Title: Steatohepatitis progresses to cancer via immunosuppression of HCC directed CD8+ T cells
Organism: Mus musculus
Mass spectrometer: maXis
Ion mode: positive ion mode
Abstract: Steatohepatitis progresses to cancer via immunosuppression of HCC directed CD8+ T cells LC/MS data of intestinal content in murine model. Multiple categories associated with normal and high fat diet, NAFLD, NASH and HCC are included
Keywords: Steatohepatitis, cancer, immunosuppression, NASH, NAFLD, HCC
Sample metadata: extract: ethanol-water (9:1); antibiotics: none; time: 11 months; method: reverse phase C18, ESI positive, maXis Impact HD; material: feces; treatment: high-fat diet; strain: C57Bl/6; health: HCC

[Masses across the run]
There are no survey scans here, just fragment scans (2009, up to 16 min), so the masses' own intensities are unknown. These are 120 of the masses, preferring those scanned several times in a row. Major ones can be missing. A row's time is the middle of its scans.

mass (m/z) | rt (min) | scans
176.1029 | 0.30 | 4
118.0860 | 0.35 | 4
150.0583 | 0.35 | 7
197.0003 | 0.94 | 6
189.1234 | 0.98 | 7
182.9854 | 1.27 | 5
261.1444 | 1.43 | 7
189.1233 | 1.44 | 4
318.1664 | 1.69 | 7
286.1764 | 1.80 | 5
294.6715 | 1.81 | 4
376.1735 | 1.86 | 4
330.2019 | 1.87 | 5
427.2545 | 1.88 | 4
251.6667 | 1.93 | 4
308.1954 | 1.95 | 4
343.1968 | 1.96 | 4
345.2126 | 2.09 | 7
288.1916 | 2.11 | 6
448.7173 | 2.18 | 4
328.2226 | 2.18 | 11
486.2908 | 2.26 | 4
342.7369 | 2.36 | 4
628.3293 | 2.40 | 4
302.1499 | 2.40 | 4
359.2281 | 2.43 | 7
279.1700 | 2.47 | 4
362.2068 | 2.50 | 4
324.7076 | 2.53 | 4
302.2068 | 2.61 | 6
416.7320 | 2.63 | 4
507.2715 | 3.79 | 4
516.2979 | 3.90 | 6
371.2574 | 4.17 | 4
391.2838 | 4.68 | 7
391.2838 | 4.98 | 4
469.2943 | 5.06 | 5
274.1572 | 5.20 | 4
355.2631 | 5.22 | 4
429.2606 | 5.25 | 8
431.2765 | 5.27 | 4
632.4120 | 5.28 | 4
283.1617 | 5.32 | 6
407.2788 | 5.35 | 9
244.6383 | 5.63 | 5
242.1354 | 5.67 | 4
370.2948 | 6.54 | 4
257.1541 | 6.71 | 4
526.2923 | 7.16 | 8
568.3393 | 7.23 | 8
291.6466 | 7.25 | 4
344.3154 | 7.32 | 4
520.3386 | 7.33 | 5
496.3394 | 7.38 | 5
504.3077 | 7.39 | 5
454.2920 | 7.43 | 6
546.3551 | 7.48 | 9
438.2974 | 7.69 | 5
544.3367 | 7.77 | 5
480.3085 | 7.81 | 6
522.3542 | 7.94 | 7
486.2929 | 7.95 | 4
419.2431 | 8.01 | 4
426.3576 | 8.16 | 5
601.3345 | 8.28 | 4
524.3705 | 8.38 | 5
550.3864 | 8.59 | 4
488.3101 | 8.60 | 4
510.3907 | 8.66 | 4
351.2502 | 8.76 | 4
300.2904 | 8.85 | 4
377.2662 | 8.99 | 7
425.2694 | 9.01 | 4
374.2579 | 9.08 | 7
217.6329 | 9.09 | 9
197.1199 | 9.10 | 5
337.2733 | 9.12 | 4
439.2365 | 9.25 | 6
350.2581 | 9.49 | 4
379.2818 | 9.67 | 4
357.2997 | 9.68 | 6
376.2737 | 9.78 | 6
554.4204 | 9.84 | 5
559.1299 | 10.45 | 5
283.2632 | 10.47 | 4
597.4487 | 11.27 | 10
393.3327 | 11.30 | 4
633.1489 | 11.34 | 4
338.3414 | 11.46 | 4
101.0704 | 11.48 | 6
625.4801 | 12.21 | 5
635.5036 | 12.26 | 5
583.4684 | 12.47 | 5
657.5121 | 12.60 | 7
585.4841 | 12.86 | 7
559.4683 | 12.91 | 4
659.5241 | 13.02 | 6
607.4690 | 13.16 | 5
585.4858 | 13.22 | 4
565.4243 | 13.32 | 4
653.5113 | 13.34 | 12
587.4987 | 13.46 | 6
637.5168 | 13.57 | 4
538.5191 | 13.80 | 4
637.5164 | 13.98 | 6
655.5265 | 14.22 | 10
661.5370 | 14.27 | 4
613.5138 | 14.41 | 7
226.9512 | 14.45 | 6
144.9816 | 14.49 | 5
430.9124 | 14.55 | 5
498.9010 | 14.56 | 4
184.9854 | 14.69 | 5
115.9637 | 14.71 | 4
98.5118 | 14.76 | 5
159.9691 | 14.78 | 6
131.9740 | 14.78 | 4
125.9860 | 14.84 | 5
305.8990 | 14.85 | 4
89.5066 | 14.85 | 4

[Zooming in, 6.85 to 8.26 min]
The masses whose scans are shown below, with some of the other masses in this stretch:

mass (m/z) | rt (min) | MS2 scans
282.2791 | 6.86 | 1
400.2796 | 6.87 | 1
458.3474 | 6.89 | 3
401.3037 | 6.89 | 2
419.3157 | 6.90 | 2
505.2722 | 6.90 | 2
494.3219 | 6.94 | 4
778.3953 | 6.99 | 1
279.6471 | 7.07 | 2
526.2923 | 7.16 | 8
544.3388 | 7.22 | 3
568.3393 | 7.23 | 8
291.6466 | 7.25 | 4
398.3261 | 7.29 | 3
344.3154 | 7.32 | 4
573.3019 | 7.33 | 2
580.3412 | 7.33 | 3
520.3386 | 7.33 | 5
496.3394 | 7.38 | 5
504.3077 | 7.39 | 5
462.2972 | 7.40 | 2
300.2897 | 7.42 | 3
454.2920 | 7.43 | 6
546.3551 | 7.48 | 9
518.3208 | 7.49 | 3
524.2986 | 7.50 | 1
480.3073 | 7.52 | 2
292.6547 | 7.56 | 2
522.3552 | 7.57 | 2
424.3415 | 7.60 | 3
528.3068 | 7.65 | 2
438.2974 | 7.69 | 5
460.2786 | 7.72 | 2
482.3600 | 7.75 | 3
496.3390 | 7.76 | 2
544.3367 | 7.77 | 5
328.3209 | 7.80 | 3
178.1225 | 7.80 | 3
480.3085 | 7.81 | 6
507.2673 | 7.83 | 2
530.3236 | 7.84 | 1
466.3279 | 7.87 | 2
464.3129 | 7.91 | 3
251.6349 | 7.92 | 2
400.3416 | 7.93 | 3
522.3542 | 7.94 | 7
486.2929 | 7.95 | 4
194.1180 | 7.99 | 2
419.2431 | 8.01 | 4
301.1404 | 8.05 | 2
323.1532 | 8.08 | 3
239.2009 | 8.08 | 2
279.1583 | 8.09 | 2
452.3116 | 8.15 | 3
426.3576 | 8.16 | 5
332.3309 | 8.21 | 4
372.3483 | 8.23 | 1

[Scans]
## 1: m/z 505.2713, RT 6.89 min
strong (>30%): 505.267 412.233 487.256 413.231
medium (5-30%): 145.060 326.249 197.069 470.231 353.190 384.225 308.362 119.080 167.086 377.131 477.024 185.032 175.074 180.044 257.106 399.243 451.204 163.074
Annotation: Fragments with one fitting formula: 145.060 C5H9N2O3+. No confident formula. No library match.

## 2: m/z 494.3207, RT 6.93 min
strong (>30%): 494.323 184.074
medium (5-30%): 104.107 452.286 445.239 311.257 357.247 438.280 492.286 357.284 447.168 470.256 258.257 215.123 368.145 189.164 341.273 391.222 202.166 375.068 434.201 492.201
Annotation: Fragments with one fitting formula: 104.107 C5H14NO+. No confident formula. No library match.

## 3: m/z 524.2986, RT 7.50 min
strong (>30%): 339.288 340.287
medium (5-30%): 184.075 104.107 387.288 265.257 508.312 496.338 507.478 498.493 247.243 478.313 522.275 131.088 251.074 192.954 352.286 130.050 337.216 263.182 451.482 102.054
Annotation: Probably LPS 18:1, C24H46NO9P, as [M+H]+. Estimated probability 0.74.
Fragment ions:
- 102.054 C4H8NO2+
- 104.107 C5H14NO+
- 130.050 C5H8NO3+
- 184.075 C12H10NO+
- 192.954 C4H2O7P+
- 339.288 C21H39O3+ (C3H8NO6P lost)

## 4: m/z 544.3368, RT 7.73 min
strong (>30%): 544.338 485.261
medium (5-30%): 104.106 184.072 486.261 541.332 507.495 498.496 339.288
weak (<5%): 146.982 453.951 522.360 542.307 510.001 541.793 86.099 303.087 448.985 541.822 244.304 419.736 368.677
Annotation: Probably LPC 18:1, C26H52NO7P, as [M+Na]+. Estimated probability 0.74.
Fragment ions:
- 104.106 C5H14NO+
- 339.288 C21H39O3+
- 485.261 C23H43NaO7P+ (C3H9N lost)
- 544.338 precursor

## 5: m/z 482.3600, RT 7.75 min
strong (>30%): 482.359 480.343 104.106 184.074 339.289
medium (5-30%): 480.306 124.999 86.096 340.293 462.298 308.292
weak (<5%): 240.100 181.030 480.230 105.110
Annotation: Ion formula C24H53NO6P+; adduct and structure open. Estimated probability 1.00.
Fragment ions:
- 86.096 C5H12N+
- 104.106 C5H14NO+
- 124.999 C2H6O4P+
- 184.074 C5H15NO4P+
- 339.289 C21H39O3+
- 482.359 precursor

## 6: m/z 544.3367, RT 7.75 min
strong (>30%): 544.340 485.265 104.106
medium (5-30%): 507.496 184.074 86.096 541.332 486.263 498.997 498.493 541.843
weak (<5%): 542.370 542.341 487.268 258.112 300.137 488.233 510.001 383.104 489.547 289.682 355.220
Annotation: Fragments with one fitting formula: 86.096 C5H12N+. No confident formula. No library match.

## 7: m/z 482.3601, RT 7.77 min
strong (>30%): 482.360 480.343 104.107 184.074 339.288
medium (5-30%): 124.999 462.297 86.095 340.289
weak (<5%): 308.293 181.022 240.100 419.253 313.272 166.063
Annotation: Probably LPC O-16:0, C24H52NO6P, as [M+H]+. Estimated probability 0.73.
Fragment ions:
- 104.107 C5H14NO+
- 124.999 C2H6O4P+
- 166.063 C5H13NO3P+
- 184.074 C5H15NO4P+
- 313.272 C19H37O3+
- 339.288 C21H39O3+
- 482.360 precursor

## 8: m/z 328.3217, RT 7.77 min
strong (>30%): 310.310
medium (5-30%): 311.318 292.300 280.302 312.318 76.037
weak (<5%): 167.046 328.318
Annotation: Tentative composition C20H42NO2+. Estimated probability 0.63.
Fragment ions:
- 292.300 C20H38N+ (2 H2O lost)
- 310.310 C20H40NO+ (H2O lost)
- 328.318 precursor

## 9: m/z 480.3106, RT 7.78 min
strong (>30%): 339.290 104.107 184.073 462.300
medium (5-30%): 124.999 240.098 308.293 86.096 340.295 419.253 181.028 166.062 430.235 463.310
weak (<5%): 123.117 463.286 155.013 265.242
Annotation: Ion formula C23H47NO7P+; adduct and structure open. Estimated probability 1.00. Likely class: Glycerophospholipids.
Fragment ions:
- 86.096 C5H12N+
- 104.107 C5H14NO+
- 123.117 C9H15+
- 124.999 C2H6O4P+
- 166.062 C5H13NO3P+
- 184.073 C5H15NO4P+
- 240.098 C8H19NO5P+
- 308.293 C20H38NO+ (C3H9O6P lost)

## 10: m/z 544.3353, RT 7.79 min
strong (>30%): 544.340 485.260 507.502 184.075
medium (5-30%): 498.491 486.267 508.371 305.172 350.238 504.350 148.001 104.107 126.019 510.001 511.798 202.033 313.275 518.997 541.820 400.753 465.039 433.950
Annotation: Losses from the precursor: C3H9N to 485.260. Fragments with one fitting formula: 126.019 C5H4NO3+, 104.107 C5H14NO+. No confident formula. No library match.

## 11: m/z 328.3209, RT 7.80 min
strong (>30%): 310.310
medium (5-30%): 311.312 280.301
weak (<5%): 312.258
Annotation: Likely formula C20H41NO2 ([M+H]+, ion C20H42NO2+). Estimated probability 0.78.
Fragment ions:
- 310.310 C20H40NO+ (H2O lost)
Structure candidates for C20H41NO2 [M+H]+, most likely first:
- N,N-Dimethylsphingosine, CCCCCCCCCCCCCC=CC(O)C(CO)N(C)C: 12%
- 2-(methylamino)nonadec-4-ene-1,3-diol, CCCCCCCCCCCCCCC=CC(O)C(CO)NC: 4%
- none of these: 84%

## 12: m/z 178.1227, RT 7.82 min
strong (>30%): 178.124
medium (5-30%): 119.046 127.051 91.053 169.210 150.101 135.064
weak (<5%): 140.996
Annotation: Tentative composition C11H16NO+.

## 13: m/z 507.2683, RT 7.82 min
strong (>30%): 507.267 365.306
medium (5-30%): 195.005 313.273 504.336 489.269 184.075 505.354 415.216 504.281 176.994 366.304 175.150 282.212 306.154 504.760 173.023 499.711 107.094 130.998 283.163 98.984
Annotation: No confident formula. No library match.

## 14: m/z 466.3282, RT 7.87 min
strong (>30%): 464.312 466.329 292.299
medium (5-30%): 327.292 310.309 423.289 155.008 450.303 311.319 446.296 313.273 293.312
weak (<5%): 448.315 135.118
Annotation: Ion formula C23H49NO6P+; adduct and structure open. This scan alone may not settle the call.

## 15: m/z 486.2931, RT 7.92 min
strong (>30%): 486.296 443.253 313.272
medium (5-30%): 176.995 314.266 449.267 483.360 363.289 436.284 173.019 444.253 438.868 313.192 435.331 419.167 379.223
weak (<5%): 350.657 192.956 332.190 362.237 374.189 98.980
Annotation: A weak lead: LPE O-18:2, C23H46NO6P, [M+Na]+. This scan alone may not settle the call. Estimated probability 0.52.
Fragment ions:
- 313.192 C17H30O3P+
- 313.272 C19H37O3+ (C4H9NNaO3P lost)
- 443.253 C21H41NaO6P+ (C2H5N lost)
- 486.296 precursor

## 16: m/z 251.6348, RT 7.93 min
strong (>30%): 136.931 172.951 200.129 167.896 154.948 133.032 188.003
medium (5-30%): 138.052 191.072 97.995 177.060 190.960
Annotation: Likely inorganic or metal-containing ion. This scan alone may not settle the call. Estimated probability 0.78.

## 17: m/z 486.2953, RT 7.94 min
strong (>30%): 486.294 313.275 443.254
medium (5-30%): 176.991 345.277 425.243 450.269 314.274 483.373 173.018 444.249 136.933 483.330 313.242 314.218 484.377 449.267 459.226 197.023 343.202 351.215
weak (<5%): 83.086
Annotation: Tentative composition C23H46NNaO6P+. Estimated probability 0.76. Likely class: Glycerophospholipids.
Fragment ions:
- 83.086 C6H11+
- 176.991 C3H7NaO5P+
- 313.275 C22H35N+•
- 343.202 C18H32O4P+
- 345.277 C21H38NaO2+ (C2H8NO4P lost)
- 425.243 C21H39NaO5P+ (C2H7NO lost)
- 444.249 C20H40NNaO6P+ (C3H6 lost)
- 486.294 precursor

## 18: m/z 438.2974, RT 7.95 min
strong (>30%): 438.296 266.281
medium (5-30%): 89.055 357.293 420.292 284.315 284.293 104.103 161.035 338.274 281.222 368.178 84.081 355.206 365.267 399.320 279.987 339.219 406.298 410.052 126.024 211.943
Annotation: Ion formula C23H45KNO4+; adduct and structure open. Another ion of the same compound would help confirm this.

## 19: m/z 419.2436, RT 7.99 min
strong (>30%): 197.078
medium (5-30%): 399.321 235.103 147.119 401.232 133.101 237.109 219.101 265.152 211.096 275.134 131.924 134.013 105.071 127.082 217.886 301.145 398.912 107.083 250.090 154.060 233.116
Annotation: Tentative composition C24H35O6+. This scan alone may not settle the call. Some main peaks are unassigned, so the spectrum may be mixed.

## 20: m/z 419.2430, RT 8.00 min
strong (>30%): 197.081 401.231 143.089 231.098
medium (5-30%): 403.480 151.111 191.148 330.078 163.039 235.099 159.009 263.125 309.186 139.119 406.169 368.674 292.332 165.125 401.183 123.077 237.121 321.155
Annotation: Tentative composition C24H35O6+. Some main peaks are unassigned, so the spectrum may be mixed.

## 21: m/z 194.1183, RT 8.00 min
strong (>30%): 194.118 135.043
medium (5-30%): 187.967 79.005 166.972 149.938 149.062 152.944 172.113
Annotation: Likely formula C11H15NO2 ([M+H]+, ion C11H16NO2+). This scan alone may not settle the call. Estimated probability 0.81.
Fragment ions:
- 79.005 C4HNO+•
- 135.043 C8H7O2+ (C3H9N lost)
- 194.118 precursor

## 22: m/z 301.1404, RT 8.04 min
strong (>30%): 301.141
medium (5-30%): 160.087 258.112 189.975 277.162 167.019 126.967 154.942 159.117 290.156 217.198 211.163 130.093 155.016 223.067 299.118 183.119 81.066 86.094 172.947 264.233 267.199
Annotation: Ion formula C16H22NaO4+; adduct and structure open. Another ion of the same compound would help confirm this.

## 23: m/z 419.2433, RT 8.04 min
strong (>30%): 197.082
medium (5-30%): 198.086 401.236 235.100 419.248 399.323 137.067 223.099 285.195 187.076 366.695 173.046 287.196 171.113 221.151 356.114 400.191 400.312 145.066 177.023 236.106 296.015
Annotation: Ion formula C24H35O6+; adduct and structure open. This scan alone may not settle the call. Some main peaks are unassigned, so the spectrum may be mixed.

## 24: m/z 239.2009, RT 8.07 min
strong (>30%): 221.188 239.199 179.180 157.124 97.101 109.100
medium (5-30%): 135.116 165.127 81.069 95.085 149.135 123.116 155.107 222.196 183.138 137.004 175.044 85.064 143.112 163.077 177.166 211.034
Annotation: Ion formula C15H27O2+; adduct and structure open.

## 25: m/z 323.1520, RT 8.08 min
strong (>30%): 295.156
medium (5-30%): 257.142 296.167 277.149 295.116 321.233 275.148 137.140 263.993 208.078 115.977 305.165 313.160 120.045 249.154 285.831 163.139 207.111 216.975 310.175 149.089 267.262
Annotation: Tentative composition C17H24ClN2O2+. Estimated probability 0.55.
Fragment ions:
- 120.045 C7H6NO+
- 207.111 C11H15N2O2+ (C6H9Cl lost)
- 295.156 C16H24ClN2O+ (CO lost)

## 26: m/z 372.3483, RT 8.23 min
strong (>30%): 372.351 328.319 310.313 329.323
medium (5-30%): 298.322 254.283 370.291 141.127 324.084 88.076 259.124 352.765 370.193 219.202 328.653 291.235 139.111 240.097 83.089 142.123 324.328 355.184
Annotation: Fragments with one fitting formula: 141.127 C9H17O+, 139.111 C9H15O+. No confident formula. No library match.

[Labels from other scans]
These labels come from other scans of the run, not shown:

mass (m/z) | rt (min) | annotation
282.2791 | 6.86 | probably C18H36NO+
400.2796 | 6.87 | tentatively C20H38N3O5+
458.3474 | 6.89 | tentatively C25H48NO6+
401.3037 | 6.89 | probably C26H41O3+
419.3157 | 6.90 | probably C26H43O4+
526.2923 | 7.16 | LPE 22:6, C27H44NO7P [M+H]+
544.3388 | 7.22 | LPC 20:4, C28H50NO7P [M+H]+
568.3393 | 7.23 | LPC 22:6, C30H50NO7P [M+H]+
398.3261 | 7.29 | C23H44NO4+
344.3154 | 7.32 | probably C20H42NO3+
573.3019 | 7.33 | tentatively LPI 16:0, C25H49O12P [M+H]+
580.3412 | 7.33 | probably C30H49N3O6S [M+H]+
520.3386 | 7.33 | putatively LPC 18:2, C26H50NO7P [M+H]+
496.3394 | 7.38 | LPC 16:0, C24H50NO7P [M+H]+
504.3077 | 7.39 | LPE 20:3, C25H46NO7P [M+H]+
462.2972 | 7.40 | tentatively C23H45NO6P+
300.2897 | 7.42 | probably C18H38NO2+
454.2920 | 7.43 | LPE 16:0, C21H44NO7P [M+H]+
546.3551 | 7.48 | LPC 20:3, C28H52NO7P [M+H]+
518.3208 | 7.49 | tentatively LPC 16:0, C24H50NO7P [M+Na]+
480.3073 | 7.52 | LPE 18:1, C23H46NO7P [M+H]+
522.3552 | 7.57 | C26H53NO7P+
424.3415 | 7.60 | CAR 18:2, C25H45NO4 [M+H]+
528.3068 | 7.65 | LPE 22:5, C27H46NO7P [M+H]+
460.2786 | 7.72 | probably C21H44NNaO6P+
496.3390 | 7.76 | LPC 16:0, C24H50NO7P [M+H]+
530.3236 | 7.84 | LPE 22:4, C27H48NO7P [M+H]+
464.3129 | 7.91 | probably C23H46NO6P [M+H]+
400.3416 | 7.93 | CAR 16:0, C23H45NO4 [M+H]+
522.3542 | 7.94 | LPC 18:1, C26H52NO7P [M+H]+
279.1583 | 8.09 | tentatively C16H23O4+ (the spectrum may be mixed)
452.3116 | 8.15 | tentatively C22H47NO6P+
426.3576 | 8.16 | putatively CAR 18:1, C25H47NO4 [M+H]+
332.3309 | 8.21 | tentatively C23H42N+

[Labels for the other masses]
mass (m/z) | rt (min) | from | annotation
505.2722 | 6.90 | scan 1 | not assigned
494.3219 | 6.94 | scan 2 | not assigned
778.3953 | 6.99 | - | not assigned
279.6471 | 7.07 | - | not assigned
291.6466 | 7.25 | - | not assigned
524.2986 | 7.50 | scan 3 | likely LPS 18:1, C24H46NO9P [M+H]+
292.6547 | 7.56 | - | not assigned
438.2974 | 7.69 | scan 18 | probably C23H45KNO4+
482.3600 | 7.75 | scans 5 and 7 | likely LPC O-16:0, C24H52NO6P [M+H]+
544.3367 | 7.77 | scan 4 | likely LPC 18:1, C26H52NO7P [M+Na]+
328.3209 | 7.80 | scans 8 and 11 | probably C20H41NO2 [M+H]+
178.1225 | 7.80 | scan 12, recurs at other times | tentatively C11H16NO+ (perhaps background, or a peak's tail)
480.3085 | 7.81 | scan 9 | C23H47NO7P+
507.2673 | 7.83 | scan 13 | not assigned
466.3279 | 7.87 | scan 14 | probably C23H49NO6P+
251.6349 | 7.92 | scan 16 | probably an inorganic or metal-containing ion
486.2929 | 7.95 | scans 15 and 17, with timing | probably [M+Na]+ of the molecule that gives 464.3129 (C23H46NO6P)
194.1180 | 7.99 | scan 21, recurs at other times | probably C11H15NO2 [M+H]+ (perhaps background, or a peak's tail)
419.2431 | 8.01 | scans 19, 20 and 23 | tentatively C24H35O6+ (the spectrum may be mixed)
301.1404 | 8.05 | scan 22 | probably C16H22NaO4+
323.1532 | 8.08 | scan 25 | tentatively C17H24ClN2O2+
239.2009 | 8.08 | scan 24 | probably C15H27O2+
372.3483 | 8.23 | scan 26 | not assigned

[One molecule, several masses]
- At 7.91 min, 2 masses probably come from one molecule, C23H46NO6P: 464.3129 [M+H]+ and 486.2929 [M+Na]+.